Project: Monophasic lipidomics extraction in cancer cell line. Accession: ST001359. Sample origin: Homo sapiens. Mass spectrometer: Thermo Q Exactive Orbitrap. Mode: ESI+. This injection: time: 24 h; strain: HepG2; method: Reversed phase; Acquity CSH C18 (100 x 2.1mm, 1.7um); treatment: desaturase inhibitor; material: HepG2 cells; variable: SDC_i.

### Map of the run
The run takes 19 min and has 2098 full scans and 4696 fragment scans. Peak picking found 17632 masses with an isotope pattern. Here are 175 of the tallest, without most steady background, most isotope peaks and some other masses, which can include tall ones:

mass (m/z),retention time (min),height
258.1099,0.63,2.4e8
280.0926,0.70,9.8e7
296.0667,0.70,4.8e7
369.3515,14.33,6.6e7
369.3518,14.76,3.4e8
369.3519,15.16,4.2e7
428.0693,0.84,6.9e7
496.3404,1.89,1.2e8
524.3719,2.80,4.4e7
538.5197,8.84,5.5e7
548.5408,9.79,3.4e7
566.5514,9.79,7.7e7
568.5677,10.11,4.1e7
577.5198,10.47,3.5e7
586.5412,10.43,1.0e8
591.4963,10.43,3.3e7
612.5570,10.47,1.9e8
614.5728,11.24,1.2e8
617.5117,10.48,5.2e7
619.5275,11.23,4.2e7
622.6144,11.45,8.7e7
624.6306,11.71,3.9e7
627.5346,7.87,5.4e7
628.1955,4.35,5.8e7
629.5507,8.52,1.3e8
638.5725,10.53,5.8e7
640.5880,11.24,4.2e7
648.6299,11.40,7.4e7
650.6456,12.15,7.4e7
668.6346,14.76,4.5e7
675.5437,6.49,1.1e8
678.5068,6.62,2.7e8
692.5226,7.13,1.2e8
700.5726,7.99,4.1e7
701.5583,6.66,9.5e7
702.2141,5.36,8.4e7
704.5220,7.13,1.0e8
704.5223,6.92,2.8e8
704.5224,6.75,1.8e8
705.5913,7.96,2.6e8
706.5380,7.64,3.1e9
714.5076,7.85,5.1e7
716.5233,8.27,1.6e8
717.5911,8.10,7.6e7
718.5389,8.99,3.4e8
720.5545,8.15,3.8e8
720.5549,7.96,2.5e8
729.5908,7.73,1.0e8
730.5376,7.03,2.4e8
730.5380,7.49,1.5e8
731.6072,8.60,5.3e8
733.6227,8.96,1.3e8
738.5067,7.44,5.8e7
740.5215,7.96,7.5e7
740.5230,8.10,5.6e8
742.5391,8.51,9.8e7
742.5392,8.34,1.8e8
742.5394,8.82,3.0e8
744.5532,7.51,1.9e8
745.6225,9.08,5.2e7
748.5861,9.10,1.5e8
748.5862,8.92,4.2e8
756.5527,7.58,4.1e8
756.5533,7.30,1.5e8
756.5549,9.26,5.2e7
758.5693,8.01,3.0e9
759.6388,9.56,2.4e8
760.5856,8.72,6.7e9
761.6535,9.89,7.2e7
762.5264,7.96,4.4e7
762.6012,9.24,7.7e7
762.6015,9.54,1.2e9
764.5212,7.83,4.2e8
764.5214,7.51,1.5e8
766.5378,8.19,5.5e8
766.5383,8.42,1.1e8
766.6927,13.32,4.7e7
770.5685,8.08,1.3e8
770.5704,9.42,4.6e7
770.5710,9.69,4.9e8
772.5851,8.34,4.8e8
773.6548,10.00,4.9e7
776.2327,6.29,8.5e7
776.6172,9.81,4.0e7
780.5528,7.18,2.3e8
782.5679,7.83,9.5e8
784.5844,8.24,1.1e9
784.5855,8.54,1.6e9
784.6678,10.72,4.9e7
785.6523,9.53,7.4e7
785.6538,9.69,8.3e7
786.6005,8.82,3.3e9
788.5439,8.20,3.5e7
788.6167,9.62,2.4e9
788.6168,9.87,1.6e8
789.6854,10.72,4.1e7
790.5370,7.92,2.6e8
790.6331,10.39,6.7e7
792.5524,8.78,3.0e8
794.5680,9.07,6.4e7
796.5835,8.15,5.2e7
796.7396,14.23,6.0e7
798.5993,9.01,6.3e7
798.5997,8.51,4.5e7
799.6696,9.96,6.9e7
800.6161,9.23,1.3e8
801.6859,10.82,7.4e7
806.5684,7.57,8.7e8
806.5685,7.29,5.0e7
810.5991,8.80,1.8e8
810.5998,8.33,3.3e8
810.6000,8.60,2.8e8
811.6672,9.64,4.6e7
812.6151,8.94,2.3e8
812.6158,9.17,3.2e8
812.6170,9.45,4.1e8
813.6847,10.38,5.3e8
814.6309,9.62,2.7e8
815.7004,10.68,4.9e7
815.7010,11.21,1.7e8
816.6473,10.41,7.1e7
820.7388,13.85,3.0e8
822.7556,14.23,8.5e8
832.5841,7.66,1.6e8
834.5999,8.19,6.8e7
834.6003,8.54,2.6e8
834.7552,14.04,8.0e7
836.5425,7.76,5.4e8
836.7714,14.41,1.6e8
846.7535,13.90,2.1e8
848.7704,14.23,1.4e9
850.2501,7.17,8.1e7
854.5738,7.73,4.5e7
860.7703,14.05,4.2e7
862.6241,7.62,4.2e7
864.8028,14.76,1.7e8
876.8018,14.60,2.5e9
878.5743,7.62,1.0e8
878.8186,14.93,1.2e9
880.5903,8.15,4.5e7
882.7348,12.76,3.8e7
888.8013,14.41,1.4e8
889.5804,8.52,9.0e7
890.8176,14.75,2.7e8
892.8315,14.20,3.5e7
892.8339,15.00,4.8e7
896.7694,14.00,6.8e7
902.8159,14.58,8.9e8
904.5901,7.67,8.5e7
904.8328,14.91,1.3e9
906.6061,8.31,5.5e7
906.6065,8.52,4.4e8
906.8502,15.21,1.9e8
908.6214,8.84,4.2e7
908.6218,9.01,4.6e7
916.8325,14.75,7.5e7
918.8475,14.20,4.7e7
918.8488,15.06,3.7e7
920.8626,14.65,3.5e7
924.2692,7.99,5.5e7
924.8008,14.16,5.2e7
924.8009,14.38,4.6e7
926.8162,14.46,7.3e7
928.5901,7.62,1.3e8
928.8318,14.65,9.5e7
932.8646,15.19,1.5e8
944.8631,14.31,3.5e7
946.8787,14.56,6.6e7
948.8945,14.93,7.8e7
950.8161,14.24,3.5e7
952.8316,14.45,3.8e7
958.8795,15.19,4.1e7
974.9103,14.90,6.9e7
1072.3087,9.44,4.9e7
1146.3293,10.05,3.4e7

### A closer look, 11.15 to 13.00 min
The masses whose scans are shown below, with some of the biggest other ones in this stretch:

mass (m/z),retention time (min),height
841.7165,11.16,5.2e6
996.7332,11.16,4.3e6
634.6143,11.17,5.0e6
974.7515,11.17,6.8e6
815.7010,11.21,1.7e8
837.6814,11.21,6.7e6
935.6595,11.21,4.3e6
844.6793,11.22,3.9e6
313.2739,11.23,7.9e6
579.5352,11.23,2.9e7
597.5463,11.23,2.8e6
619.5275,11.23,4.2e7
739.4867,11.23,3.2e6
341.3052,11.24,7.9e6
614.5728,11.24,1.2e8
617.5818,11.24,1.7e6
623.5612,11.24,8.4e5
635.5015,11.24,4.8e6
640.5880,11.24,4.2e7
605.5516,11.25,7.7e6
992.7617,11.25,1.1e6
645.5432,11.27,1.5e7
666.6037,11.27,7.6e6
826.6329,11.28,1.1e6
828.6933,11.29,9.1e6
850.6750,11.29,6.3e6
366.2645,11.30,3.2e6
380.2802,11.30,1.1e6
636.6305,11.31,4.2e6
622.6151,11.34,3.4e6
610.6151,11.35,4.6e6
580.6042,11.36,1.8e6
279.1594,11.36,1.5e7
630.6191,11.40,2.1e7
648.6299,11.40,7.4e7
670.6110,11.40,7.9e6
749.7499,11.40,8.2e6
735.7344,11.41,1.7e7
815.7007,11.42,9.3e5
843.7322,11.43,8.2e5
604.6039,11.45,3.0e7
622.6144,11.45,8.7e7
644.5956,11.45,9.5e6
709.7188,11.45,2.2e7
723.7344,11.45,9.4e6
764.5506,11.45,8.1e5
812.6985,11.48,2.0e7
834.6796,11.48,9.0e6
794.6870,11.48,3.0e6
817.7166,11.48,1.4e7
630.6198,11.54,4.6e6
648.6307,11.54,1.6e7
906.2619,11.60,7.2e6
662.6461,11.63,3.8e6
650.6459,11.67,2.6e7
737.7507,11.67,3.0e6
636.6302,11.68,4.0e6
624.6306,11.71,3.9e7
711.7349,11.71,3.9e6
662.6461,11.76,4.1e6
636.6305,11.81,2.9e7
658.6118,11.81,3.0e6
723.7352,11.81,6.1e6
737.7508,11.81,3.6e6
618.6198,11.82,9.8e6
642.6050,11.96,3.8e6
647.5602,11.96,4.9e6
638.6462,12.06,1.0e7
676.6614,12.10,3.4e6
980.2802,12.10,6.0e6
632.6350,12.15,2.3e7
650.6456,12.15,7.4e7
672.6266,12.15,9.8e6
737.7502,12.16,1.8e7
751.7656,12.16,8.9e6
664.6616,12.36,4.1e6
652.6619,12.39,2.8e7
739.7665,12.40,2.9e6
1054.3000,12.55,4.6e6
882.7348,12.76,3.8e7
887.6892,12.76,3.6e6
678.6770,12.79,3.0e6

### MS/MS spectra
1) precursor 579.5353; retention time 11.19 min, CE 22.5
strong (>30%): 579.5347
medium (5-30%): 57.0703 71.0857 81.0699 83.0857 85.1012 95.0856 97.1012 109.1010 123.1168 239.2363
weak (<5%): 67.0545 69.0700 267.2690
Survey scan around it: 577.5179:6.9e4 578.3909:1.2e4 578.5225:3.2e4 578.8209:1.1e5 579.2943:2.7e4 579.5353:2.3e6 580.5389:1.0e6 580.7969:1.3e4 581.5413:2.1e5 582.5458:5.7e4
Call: Ion formula C37H71O4+; adduct and structure open.
Peak assignments: 57.0703 C4H9+; 67.0545 C5H7+; 69.0700 C5H9+; 71.0857 C5H11+; 81.0699 C6H9+; 83.0857 C6H11+; 85.1012 C6H13+; 95.0856 C7H11+; 97.1012 C7H13+; 109.1010 C8H13+; 123.1168 C9H15+; 239.2363 C16H31O+; 267.2690 C18H35O+; 579.5347 precursor

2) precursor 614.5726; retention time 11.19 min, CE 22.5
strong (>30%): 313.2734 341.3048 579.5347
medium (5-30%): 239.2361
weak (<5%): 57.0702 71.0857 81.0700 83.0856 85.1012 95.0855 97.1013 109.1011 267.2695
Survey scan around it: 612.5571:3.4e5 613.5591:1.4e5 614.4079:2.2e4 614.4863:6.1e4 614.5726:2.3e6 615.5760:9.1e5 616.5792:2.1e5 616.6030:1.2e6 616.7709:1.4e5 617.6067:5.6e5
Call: [M+NH4]+ of DG 16:0_18:0, C37H72O5 (rule-based lipid annotation).
Peak assignments: 239.2361 C16H31O+; 313.2734 C19H37O3+; 341.3048 C21H41O3+; 579.5347 C37H71O4+ (H2O + NH3 lost)

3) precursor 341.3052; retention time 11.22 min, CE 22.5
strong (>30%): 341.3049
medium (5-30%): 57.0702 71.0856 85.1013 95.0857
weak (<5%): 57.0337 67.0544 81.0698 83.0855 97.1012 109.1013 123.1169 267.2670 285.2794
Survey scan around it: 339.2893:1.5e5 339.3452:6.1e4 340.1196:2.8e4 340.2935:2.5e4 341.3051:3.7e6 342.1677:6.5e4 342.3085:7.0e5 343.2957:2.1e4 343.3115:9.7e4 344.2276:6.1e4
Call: Comes out with scan 2, which has this ion among its fragments, so it may be a piece formed before the scan. From this scan alone: Ion formula C21H41O3+; adduct and structure open. Likely class: Glycerolipids.
Peak assignments: 57.0337 C3H5O+; 57.0702 C4H9+; 67.0544 C5H7+; 71.0856 C5H11+; 81.0698 C6H9+; 83.0855 C6H11+; 85.1013 C6H13+; 95.0857 C7H11+; 97.1012 C7H13+; 109.1013 C8H13+; 123.1169 C9H15+; 267.2670 C18H35O+ (C3H6O2 lost); 285.2794 C18H37O2+ (C3H4O lost); 341.3049 precursor

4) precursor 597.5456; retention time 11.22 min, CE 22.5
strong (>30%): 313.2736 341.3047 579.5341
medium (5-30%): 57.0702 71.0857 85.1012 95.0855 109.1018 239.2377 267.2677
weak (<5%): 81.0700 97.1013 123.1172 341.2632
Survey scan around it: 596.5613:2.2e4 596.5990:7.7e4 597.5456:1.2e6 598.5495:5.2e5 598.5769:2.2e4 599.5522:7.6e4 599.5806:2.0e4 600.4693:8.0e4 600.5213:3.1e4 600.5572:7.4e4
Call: Elutes with scan 2, and together they fit one molecule, C37H72O5, as [M+NH4]+ there and [M+H]+ here. That would make the ion C37H73O5+.
Peak assignments: 57.0702 C4H9+; 71.0857 C5H11+; 85.1012 C6H13+; 95.0855 C7H11+; 109.1018 C8H13+; 239.2377 C16H31O+; 267.2677 C18H35O+; 313.2736 C19H37O3+; 341.3047 C21H41O3+; 579.5341 C37H71O4+ (H2O lost)

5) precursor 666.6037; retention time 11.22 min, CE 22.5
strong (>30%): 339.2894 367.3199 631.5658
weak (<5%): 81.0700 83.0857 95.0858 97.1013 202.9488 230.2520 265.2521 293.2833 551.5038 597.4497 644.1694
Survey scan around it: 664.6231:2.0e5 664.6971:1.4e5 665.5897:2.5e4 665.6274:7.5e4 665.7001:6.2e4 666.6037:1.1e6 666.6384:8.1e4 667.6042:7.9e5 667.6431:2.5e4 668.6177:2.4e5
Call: Lipid: DG 18:1_20:1 (C41H76O5, [M+NH4]+). Chain lengths come from the fragments; sn-positions and double-bond positions are open.
Peak assignments: 339.2894 C21H39O3+; 367.3199 C23H43O3+; 631.5658 C41H75O4+ (H2O + NH3 lost)

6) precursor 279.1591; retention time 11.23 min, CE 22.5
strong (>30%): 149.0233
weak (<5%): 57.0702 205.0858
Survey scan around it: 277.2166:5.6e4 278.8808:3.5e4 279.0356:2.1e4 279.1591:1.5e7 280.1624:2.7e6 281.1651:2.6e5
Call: Likely formula C16H22O4 ([M+H]+, ion C16H23O4+).
Peak assignments: 149.0233 C8H5O3+
Structure candidates for C16H22O4 [M+H]+, most likely first: Dibutyl phthalate, CCCCOC(=O)c1ccccc1C(=O)OCCCC, p=0.44; Diisobutyl phthalate, CC(C)COC(=O)c1ccccc1C(=O)OCC(C)C, p=0.09; Butyl isobutyl phthalate, CCCCOC(=O)c1ccccc1C(=O)OCC(C)C, p=0.07; Octyl hydrogen phthalate, CCCCCCCCOC(=O)c1ccccc1C(=O)O, p=0.06; other, p=0.34

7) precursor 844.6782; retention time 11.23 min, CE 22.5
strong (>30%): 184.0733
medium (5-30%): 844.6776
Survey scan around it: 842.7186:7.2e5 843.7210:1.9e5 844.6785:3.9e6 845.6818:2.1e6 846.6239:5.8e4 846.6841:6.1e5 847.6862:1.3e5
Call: Likely formula C48H94NO8P ([M+H]+, ion C48H95NO8P+).
Peak assignments: 184.0733 C5H15NO4P+; 844.6776 precursor

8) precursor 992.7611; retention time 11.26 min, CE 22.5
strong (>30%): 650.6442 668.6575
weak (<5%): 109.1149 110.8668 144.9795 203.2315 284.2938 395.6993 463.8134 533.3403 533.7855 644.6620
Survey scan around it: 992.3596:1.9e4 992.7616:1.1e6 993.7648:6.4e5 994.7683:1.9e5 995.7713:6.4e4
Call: Tentative composition C54H106NO14+.
Peak assignments: 650.6442 C42H84NO3+; 668.6575 C42H86NO4+
Structure candidates for C54H105NO14 [M+H]+, most likely first: CCCCCCCCCCCCCCCCCCCCCCC(O)C(=O)NC(COC1OC(CO)C(O)C(O)C1O)C(CCCCCCCCCCCCCCC)OC1OC(CO)C(O)C(O)C1O, p=0.13; other, p=0.87

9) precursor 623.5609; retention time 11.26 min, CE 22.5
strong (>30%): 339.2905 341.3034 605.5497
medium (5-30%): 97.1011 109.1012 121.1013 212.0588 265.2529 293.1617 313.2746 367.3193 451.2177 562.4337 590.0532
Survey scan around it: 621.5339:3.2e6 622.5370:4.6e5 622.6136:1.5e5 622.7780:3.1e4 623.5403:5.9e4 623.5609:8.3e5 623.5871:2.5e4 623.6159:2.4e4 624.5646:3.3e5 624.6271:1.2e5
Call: Likely formula C39H74O5 ([M+H]+, ion C39H75O5+).
Peak assignments: 97.1011 C7H13+; 109.1012 C8H13+; 121.1013 C9H13+; 265.2529 C18H33O+; 313.2746 C19H37O3+; 339.2905 C21H39O3+; 341.3034 C21H41O3+; 367.3193 C23H43O3+; 605.5497 C39H73O4+ (H2O lost)

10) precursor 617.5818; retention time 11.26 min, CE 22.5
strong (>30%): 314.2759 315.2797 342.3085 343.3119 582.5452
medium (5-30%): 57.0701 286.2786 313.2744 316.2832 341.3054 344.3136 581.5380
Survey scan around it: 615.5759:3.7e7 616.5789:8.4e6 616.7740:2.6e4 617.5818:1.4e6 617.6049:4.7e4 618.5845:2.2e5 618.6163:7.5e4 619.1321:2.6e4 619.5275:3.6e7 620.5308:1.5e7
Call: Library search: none. Formula: undetermined. Neutral losses: H2O + NH3 to 582.5452. Fragments with one fitting formula: 57.0701 C4H9+.

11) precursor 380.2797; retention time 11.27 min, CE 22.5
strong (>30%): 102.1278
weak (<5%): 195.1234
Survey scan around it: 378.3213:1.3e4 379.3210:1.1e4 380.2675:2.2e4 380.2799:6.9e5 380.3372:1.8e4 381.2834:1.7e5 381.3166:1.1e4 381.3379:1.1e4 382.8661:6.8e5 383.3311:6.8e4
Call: Tentative composition C22H38NO4+. This scan alone may not settle the call.
Peak assignments: 102.1278 C6H16N+

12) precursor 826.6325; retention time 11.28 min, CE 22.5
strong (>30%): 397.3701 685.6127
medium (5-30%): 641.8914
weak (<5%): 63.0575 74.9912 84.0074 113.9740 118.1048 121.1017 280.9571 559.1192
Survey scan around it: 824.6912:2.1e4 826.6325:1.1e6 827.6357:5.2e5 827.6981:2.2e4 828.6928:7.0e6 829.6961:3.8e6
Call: Lipid: PE 42:3 (C47H88NO8P, [M+H]+). Only the total of carbons and double bonds is known.
Peak assignments: 84.0074 C3H2NO2+; 121.1017 C9H13+; 397.3701 C28H47N+•; 685.6127 C45H81O4+

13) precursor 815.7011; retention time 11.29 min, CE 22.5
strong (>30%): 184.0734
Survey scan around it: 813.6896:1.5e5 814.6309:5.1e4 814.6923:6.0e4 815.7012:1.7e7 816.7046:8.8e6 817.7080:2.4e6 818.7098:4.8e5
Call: Likely formula C47H95N2O6P ([M+H]+, ion C47H96N2O6P+).
Peak assignments: 184.0734 C5H15NO4P+

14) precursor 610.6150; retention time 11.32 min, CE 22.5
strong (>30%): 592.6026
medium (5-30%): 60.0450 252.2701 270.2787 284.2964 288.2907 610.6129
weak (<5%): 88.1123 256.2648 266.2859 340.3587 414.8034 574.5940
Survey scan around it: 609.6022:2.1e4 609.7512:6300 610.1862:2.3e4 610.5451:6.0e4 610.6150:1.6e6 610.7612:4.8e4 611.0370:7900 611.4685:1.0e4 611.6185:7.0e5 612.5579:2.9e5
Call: Likely formula C39H79NO3 ([M+H]+, ion C39H80NO3+). Likely class: Sphingolipids.
Peak assignments: 60.0450 C2H6NO+; 252.2701 C17H34N+; 270.2787 C17H36NO+; 284.2964 C18H38NO+; 288.2907 C17H38NO2+; 592.6026 C39H78NO2+ (H2O lost); 610.6129 precursor

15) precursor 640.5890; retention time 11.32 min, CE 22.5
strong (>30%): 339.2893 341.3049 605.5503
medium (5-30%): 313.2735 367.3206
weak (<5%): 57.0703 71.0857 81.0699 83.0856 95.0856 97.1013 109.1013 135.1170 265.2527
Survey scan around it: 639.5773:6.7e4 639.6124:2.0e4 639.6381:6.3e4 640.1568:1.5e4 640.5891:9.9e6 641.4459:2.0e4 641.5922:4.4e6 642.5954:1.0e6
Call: Appears at about the same time as scan 9, and the two masses fit one molecule, C39H74O5, as [M+H]+ there and [M+NH4]+ here. DG 18:0_18:1, C39H74O5, [M+NH4]+; diacylglycerol by its class-specific fragments.
Peak assignments: 313.2735 C19H37O3+; 339.2893 C21H39O3+; 341.3049 C21H41O3+; 367.3206 C23H43O3+; 605.5503 C39H73O4+ (H2O + NH3 lost)

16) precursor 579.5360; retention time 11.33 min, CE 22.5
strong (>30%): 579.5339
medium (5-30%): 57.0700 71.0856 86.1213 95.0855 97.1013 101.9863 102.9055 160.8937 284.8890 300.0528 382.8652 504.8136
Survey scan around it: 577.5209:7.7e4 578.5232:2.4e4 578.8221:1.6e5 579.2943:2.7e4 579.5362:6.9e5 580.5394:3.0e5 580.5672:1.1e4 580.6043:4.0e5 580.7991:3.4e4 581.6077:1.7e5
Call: Appears at about the same time as scan 2, and the two masses fit one molecule, C37H72O5, as [M+NH4]+ there and [M+H-H2O]+ here. That would make the ion C37H71O4+.

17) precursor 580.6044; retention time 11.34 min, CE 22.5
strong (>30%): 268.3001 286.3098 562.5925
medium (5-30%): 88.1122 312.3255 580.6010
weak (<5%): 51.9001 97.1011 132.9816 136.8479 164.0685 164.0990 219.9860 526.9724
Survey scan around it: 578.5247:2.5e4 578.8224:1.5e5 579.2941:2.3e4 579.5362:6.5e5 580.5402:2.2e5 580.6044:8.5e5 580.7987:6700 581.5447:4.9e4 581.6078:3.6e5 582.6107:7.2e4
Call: Likely formula C38H77NO2 ([M+H]+, ion C38H78NO2+).
Peak assignments: 88.1122 C5H14N+; 97.1011 C7H13+; 268.3001 C18H38N+; 286.3098 C18H40NO+; 312.3255 C20H42NO+; 562.5925 C38H76NO+ (H2O lost); 580.6010 precursor
Structure candidates for C38H77NO2 [M+H]+, most likely first: N-[(2S,3R)-3-hydroxyoctadecan-2-yl]icosanamide, CCCCCCCCCCCCCCCCCCCC(=O)NC(C)C(O)CCCCCCCCCCCCCCC, p=0.29; N-(1-hydroxyoctadecan-2-yl)icosanamide, CCCCCCCCCCCCCCCCCCCC(=O)NC(CO)CCCCCCCCCCCCCCCC, p=0.10; other, p=0.61

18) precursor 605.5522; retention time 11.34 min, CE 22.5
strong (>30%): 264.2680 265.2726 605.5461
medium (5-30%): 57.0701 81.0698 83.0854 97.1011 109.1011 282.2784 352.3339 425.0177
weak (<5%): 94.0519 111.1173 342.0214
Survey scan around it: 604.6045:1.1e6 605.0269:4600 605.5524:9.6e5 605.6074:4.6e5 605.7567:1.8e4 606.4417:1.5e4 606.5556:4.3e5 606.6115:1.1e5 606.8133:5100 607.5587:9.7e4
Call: Appears at about the same time as scan 15, and the two masses fit one molecule, C39H74O5, as [M+NH4]+ there and [M+H-H2O]+ here. That would make the ion C39H73O4+.

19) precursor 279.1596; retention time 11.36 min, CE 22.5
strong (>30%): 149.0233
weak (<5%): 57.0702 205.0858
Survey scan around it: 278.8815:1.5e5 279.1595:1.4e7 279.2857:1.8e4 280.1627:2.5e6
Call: Likely formula C16H22O4 ([M+H]+, ion C16H23O4+). Likely class: Benzene and substituted derivatives.
Peak assignments: 149.0233 C8H5O3+
Structure candidates for C16H22O4 [M+H]+, most likely first: Dibutyl phthalate, CCCCOC(=O)c1ccccc1C(=O)OCCCC, p=0.44; Diisobutyl phthalate, CC(C)COC(=O)c1ccccc1C(=O)OCC(C)C, p=0.08; Butyl isobutyl phthalate, CCCCOC(=O)c1ccccc1C(=O)OCC(C)C, p=0.06; Octyl hydrogen phthalate, CCCCCCCCOC(=O)c1ccccc1C(=O)O, p=0.05; other, p=0.37

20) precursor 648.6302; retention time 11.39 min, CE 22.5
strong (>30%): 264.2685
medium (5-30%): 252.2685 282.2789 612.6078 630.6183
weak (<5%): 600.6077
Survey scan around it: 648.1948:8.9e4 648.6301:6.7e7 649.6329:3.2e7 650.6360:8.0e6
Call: ceramide; Cer 18:1;O2/24:1; C42H81NO3; [M+H]+. Double-bond positions are not determined.
Peak assignments: 252.2685 C17H34N+; 264.2685 C18H34N+; 282.2789 C18H36NO+; 612.6078 C42H78NO+ (2 H2O lost); 630.6183 C42H80NO2+ (H2O lost)

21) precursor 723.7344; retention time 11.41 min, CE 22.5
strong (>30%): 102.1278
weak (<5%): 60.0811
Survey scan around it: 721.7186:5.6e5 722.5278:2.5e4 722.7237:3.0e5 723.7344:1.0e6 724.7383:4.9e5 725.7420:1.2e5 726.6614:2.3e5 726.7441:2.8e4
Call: C46H95N2O3+ fits the precursor's mass; [M+H]+ of C46H94N2O3. Structure not assigned.
Peak assignments: 102.1278 C6H16N+

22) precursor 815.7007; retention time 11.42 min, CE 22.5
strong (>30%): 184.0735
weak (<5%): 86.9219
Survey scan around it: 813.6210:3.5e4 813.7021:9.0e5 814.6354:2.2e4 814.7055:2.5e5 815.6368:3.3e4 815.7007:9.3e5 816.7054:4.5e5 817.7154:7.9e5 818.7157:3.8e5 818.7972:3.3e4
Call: Likely formula C47H95N2O6P ([M+H]+, ion C47H96N2O6P+).
Peak assignments: 184.0735 C5H15NO4P+

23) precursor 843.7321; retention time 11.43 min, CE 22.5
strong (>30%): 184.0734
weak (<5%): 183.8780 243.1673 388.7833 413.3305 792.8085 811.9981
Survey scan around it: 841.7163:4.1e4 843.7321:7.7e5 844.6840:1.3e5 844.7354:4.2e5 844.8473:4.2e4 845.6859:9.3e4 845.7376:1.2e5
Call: [M+H]+ of SM 44:1;O2, C49H99N2O6P (rule-based lipid annotation). Only the total of carbons and double bonds is known.
Peak assignments: 184.0734 C5H15NO4P+

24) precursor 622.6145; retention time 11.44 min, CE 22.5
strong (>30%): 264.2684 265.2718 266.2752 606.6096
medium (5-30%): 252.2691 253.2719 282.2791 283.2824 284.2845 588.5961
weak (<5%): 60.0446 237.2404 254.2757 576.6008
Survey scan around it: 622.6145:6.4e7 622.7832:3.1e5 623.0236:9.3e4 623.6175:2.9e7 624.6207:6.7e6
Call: Fragments are those of a ceramide. Mass fits Cer 18:1;O2/22:0, C40H79NO3, as [M+H]+.
Peak assignments: 252.2691 C17H34N+; 264.2684 C18H34N+; 282.2791 C18H36NO+

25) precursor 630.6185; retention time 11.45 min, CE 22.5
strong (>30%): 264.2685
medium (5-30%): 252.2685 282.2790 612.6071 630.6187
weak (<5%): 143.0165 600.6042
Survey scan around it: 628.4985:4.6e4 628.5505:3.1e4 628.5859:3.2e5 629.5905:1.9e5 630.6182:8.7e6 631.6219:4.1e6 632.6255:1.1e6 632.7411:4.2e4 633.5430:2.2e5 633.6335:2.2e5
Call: Comes out with scan 20, and the two masses fit one molecule, C42H81NO3, as [M+H]+ there and [M+H-H2O]+ here. That would make the ion C42H80NO2+.
Peak assignments: 252.2685 C17H34N+; 264.2685 C18H34N+; 282.2790 C18H36NO+; 612.6071 C42H78NO+ (H2O lost); 630.6187 precursor

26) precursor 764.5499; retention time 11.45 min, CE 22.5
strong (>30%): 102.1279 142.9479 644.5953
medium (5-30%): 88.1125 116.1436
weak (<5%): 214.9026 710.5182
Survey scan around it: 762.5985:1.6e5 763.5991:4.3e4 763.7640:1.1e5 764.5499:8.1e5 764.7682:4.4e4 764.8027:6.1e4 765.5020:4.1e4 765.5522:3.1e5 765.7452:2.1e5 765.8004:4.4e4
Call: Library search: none. Formula: undetermined. Fragments with one fitting formula: 116.1436 C7H18N+, 102.1279 C6H16N+, 88.1125 C5H14N+.

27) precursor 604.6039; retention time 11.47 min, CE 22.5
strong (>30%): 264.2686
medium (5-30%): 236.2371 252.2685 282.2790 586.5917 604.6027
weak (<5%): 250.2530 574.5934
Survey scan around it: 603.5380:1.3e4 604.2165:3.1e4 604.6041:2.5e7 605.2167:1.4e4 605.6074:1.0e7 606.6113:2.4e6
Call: Ion formula C40H78NO2+; adduct and structure open.
Peak assignments: 236.2371 C16H30N+; 252.2685 C17H34N+; 264.2686 C18H34N+; 282.2790 C18H36NO+; 586.5917 C40H76NO+ (H2O lost); 604.6027 precursor

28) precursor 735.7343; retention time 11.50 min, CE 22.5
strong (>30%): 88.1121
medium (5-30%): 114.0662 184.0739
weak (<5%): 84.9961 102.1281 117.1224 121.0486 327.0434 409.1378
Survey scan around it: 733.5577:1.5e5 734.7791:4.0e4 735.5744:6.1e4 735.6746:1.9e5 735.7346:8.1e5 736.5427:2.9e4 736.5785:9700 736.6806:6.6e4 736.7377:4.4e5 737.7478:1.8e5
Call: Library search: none. Ranked ion formulas (unconfirmed): C47H95N2O3+ 0.19. Fragments with one fitting formula: 88.1121 C5H14N+.

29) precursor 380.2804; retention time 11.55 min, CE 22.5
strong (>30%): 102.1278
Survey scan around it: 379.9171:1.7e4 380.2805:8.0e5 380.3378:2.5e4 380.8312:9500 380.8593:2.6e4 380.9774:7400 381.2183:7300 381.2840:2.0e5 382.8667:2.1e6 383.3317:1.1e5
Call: Tentative composition C22H38NO4+.
Peak assignments: 102.1278 C6H16N+

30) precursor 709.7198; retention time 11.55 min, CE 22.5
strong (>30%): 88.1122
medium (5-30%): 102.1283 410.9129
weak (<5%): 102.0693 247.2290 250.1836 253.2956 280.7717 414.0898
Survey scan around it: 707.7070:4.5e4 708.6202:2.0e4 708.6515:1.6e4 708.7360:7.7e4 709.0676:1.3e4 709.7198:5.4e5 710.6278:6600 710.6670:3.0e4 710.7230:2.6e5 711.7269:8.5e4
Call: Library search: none. Ranked ion formulas (unconfirmed): C45H93N2O3+ 0.24. Fragments with one fitting formula: 102.1283 C6H16N+, 88.1122 C5H14N+.

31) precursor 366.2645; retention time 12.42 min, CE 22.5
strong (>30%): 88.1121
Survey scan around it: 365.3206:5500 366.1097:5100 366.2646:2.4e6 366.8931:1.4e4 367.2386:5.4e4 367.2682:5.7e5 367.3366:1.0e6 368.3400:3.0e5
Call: Ion formula C21H36NO4+; adduct and structure open. This scan alone may not settle the call.
Peak assignments: 88.1121 C5H14N+

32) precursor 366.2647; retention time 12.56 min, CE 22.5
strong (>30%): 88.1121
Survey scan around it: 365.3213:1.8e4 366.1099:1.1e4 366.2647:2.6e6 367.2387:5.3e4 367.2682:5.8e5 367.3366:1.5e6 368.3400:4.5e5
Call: Ion formula C21H36NO4+; adduct and structure open. This scan alone may not settle the call.
Peak assignments: 88.1121 C5H14N+

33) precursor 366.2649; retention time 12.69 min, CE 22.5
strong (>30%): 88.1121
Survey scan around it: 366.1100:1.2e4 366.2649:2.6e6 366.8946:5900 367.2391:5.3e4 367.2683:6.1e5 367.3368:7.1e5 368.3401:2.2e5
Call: Tentative composition C21H36NO4+. This scan alone may not settle the call.
Peak assignments: 88.1121 C5H14N+

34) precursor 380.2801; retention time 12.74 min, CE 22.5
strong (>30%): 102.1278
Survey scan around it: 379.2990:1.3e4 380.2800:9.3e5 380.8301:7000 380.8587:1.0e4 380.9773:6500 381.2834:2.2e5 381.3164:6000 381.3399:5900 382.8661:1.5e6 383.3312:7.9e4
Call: Tentative composition C22H38NO4+.
Peak assignments: 102.1278 C6H16N+

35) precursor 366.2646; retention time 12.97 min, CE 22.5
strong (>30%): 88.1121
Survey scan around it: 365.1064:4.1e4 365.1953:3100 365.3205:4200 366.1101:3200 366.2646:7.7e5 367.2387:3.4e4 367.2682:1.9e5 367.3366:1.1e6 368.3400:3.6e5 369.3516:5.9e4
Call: Tentative composition C21H36NO4+.
Peak assignments: 88.1121 C5H14N+
Structure candidates for C21H32O4 [M+NH4]+, most likely first: CC(=O)C1(O)CCC2C3CCC4CC(O)CCC4(C)C3C(=O)CC21C, p=0.14; other, p=0.86

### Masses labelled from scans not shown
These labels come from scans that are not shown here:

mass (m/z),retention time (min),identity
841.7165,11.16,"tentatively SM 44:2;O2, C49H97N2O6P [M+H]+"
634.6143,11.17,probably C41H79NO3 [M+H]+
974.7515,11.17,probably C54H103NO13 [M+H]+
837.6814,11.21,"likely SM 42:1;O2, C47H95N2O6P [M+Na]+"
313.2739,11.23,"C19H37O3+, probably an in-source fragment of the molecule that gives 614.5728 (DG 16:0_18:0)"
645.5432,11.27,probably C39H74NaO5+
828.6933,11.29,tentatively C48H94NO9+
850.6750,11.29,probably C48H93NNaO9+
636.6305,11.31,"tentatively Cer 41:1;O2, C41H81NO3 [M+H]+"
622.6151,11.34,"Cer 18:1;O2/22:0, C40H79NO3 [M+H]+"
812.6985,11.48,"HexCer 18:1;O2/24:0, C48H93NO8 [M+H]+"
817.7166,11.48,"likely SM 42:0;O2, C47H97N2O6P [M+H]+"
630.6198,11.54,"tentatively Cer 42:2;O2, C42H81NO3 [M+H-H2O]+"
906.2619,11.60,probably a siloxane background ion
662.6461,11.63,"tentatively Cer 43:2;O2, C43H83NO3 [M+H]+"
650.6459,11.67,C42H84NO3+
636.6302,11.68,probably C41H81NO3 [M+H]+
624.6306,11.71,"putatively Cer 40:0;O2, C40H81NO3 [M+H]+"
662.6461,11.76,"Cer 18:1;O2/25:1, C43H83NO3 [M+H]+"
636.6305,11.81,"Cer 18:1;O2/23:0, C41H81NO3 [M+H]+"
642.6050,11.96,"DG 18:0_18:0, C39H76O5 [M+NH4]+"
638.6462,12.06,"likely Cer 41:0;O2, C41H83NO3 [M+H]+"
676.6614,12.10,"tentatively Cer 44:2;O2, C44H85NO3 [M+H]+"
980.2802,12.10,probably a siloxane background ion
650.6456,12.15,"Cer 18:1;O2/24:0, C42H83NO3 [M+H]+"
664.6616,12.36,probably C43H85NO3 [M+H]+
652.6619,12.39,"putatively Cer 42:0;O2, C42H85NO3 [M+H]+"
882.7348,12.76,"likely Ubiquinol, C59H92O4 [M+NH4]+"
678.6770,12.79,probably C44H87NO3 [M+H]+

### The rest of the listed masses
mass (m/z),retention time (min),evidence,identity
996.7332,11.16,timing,probably [M+Na]+ of the molecule that gives 974.7515 (C54H103NO13)
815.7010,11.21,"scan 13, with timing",probably [M+H]+ of the molecule that gives 837.6814 (likely SM 42:1;O2)
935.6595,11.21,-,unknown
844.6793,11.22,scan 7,probably C48H94NO8P [M+H]+
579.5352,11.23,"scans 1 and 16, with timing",probably [M+H-H2O]+ of the molecule that gives 614.5728 (DG 16:0_18:0)
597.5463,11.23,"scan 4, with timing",probably [M+H]+ of the molecule that gives 614.5728 (DG 16:0_18:0)
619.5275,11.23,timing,probably [M+Na]+ of the molecule that gives 614.5728 (DG 16:0_18:0)
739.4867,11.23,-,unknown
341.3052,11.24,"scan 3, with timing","C21H41O3+, probably an in-source fragment of the molecule that gives 614.5728 (DG 16:0_18:0)"
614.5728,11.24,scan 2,"DG 16:0_18:0, C37H72O5 [M+NH4]+"
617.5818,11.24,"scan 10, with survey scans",probably an isotope peak of 614.5728
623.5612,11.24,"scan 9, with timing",probably [M+H]+ of the molecule that gives 640.5880 (DG 18:0_18:1)
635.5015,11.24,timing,probably [M+K]+ of the molecule that gives 614.5728 (DG 16:0_18:0)
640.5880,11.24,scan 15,"DG 18:0_18:1, C39H74O5 [M+NH4]+"
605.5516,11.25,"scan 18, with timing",probably [M+H-H2O]+ of the molecule that gives 640.5880 (DG 18:0_18:1)
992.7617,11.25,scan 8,tentatively C54H106NO14+
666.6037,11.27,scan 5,"DG 18:1_20:1, C41H76O5 [M+NH4]+"
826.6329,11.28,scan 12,"PE 42:3, C47H88NO8P [M+H]+"
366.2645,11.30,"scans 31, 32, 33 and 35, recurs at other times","probably C21H36NO4+ (perhaps background, or a peak's tail)"
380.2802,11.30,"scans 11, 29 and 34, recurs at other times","tentatively C22H38NO4+ (perhaps background, or a peak's tail)"
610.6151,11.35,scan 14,probably C39H79NO3 [M+H]+
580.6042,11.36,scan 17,probably C38H77NO2 [M+H]+
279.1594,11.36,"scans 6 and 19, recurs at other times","probably C16H22O4 [M+H]+ (perhaps background, or a peak's tail)"
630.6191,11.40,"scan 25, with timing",probably [M+H-H2O]+ of the molecule that gives 648.6299 (Cer 18:1;O2/24:1)
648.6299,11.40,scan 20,"Cer 18:1;O2/24:1, C42H81NO3 [M+H]+"
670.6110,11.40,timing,probably [M+Na]+ of the molecule that gives 648.6299 (Cer 18:1;O2/24:1)
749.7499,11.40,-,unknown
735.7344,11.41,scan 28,unknown
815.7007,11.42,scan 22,probably C47H95N2O6P [M+H]+
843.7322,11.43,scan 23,"SM 44:1;O2, C49H99N2O6P [M+H]+"
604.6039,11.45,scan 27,C40H78NO2+
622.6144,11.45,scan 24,"Cer 18:1;O2/22:0, C40H79NO3 [M+H]+"
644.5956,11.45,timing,probably [M+Na]+ of the molecule that gives 622.6144 (Cer 18:1;O2/22:0)
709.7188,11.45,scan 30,unknown
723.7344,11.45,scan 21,probably C46H94N2O3 [M+H]+
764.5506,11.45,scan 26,unknown
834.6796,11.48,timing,probably [M+Na]+ of the molecule that gives 812.6985 (HexCer 18:1;O2/24:0)
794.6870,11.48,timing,probably [M+H-H2O]+ of the molecule that gives 812.6985 (HexCer 18:1;O2/24:0)
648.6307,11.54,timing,probably [M+H]+ of the molecule that gives 630.6198 (tentatively Cer 42:2;O2)
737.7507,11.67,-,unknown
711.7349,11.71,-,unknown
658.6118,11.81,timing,probably [M+Na]+ of the molecule that gives 636.6305 (Cer 18:1;O2/23:0)
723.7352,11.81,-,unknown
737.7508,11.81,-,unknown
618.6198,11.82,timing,probably [M+H-H2O]+ of the molecule that gives 636.6305 (Cer 18:1;O2/23:0)
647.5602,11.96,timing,probably [M+Na]+ of the molecule that gives 642.6050 (DG 18:0_18:0)
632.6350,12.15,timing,probably [M+H-H2O]+ of the molecule that gives 650.6456 (Cer 18:1;O2/24:0)
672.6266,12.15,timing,probably [M+Na]+ of the molecule that gives 650.6456 (Cer 18:1;O2/24:0)
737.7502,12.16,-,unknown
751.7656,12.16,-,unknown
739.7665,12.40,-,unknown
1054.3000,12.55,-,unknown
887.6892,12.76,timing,probably [M+Na]+ of the molecule that gives 882.7348 (likely Ubiquinol)

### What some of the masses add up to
- At 11.17 min, 2 masses probably come from one molecule, C54H103NO13: 974.7515 [M+H]+ and 996.7332 [M+Na]+.
- At 11.21 min, 2 masses probably come from one molecule, likely SM 42:1;O2 (C47H95N2O6P): 837.6814 [M+Na]+ and 815.7010 [M+H]+.
- At 11.24 min, 7 masses probably come from one molecule, DG 16:0_18:0 (C37H72O5): 614.5728 [M+NH4]+, 597.5463 [M+H]+, 619.5275 [M+Na]+, 635.5015 [M+K]+, 579.5352 [M+H-H2O]+, 313.2739 fragment and 341.3052 fragment.
- At 11.24 min, 3 masses probably come from one molecule, DG 18:0_18:1 (C39H74O5): 640.5880 [M+NH4]+, 623.5612 [M+H]+ and 605.5516 [M+H-H2O]+.
- At 11.40 min, 3 masses probably come from one molecule, Cer 18:1;O2/24:1 (C42H81NO3): 648.6299 [M+H]+, 670.6110 [M+Na]+ and 630.6191 [M+H-H2O]+.
- At 11.45 min, 2 masses probably come from one molecule, Cer 18:1;O2/22:0 (C40H79NO3): 622.6144 [M+H]+ and 644.5956 [M+Na]+.
- At 11.48 min, 3 masses probably come from one molecule, HexCer 18:1;O2/24:0 (C48H93NO8): 812.6985 [M+H]+, 834.6796 [M+Na]+ and 794.6870 [M+H-H2O]+.
- At 11.54 min, 2 masses probably come from one molecule, tentatively Cer 42:2;O2 (C42H81NO3): 630.6198 [M+H-H2O]+ and 648.6307 [M+H]+.
- At 11.81 min, 3 masses probably come from one molecule, Cer 18:1;O2/23:0 (C41H81NO3): 636.6305 [M+H]+, 658.6118 [M+Na]+ and 618.6198 [M+H-H2O]+.
- At 11.96 min, 2 masses probably come from one molecule, DG 18:0_18:0 (C39H76O5): 642.6050 [M+NH4]+ and 647.5602 [M+Na]+.
- At 12.15 min, 3 masses probably come from one molecule, Cer 18:1;O2/24:0 (C42H83NO3): 650.6456 [M+H]+, 672.6266 [M+Na]+ and 632.6350 [M+H-H2O]+.
- At 12.76 min, 2 masses probably come from one molecule, likely Ubiquinol (C59H92O4): 882.7348 [M+NH4]+ and 887.6892 [M+Na]+.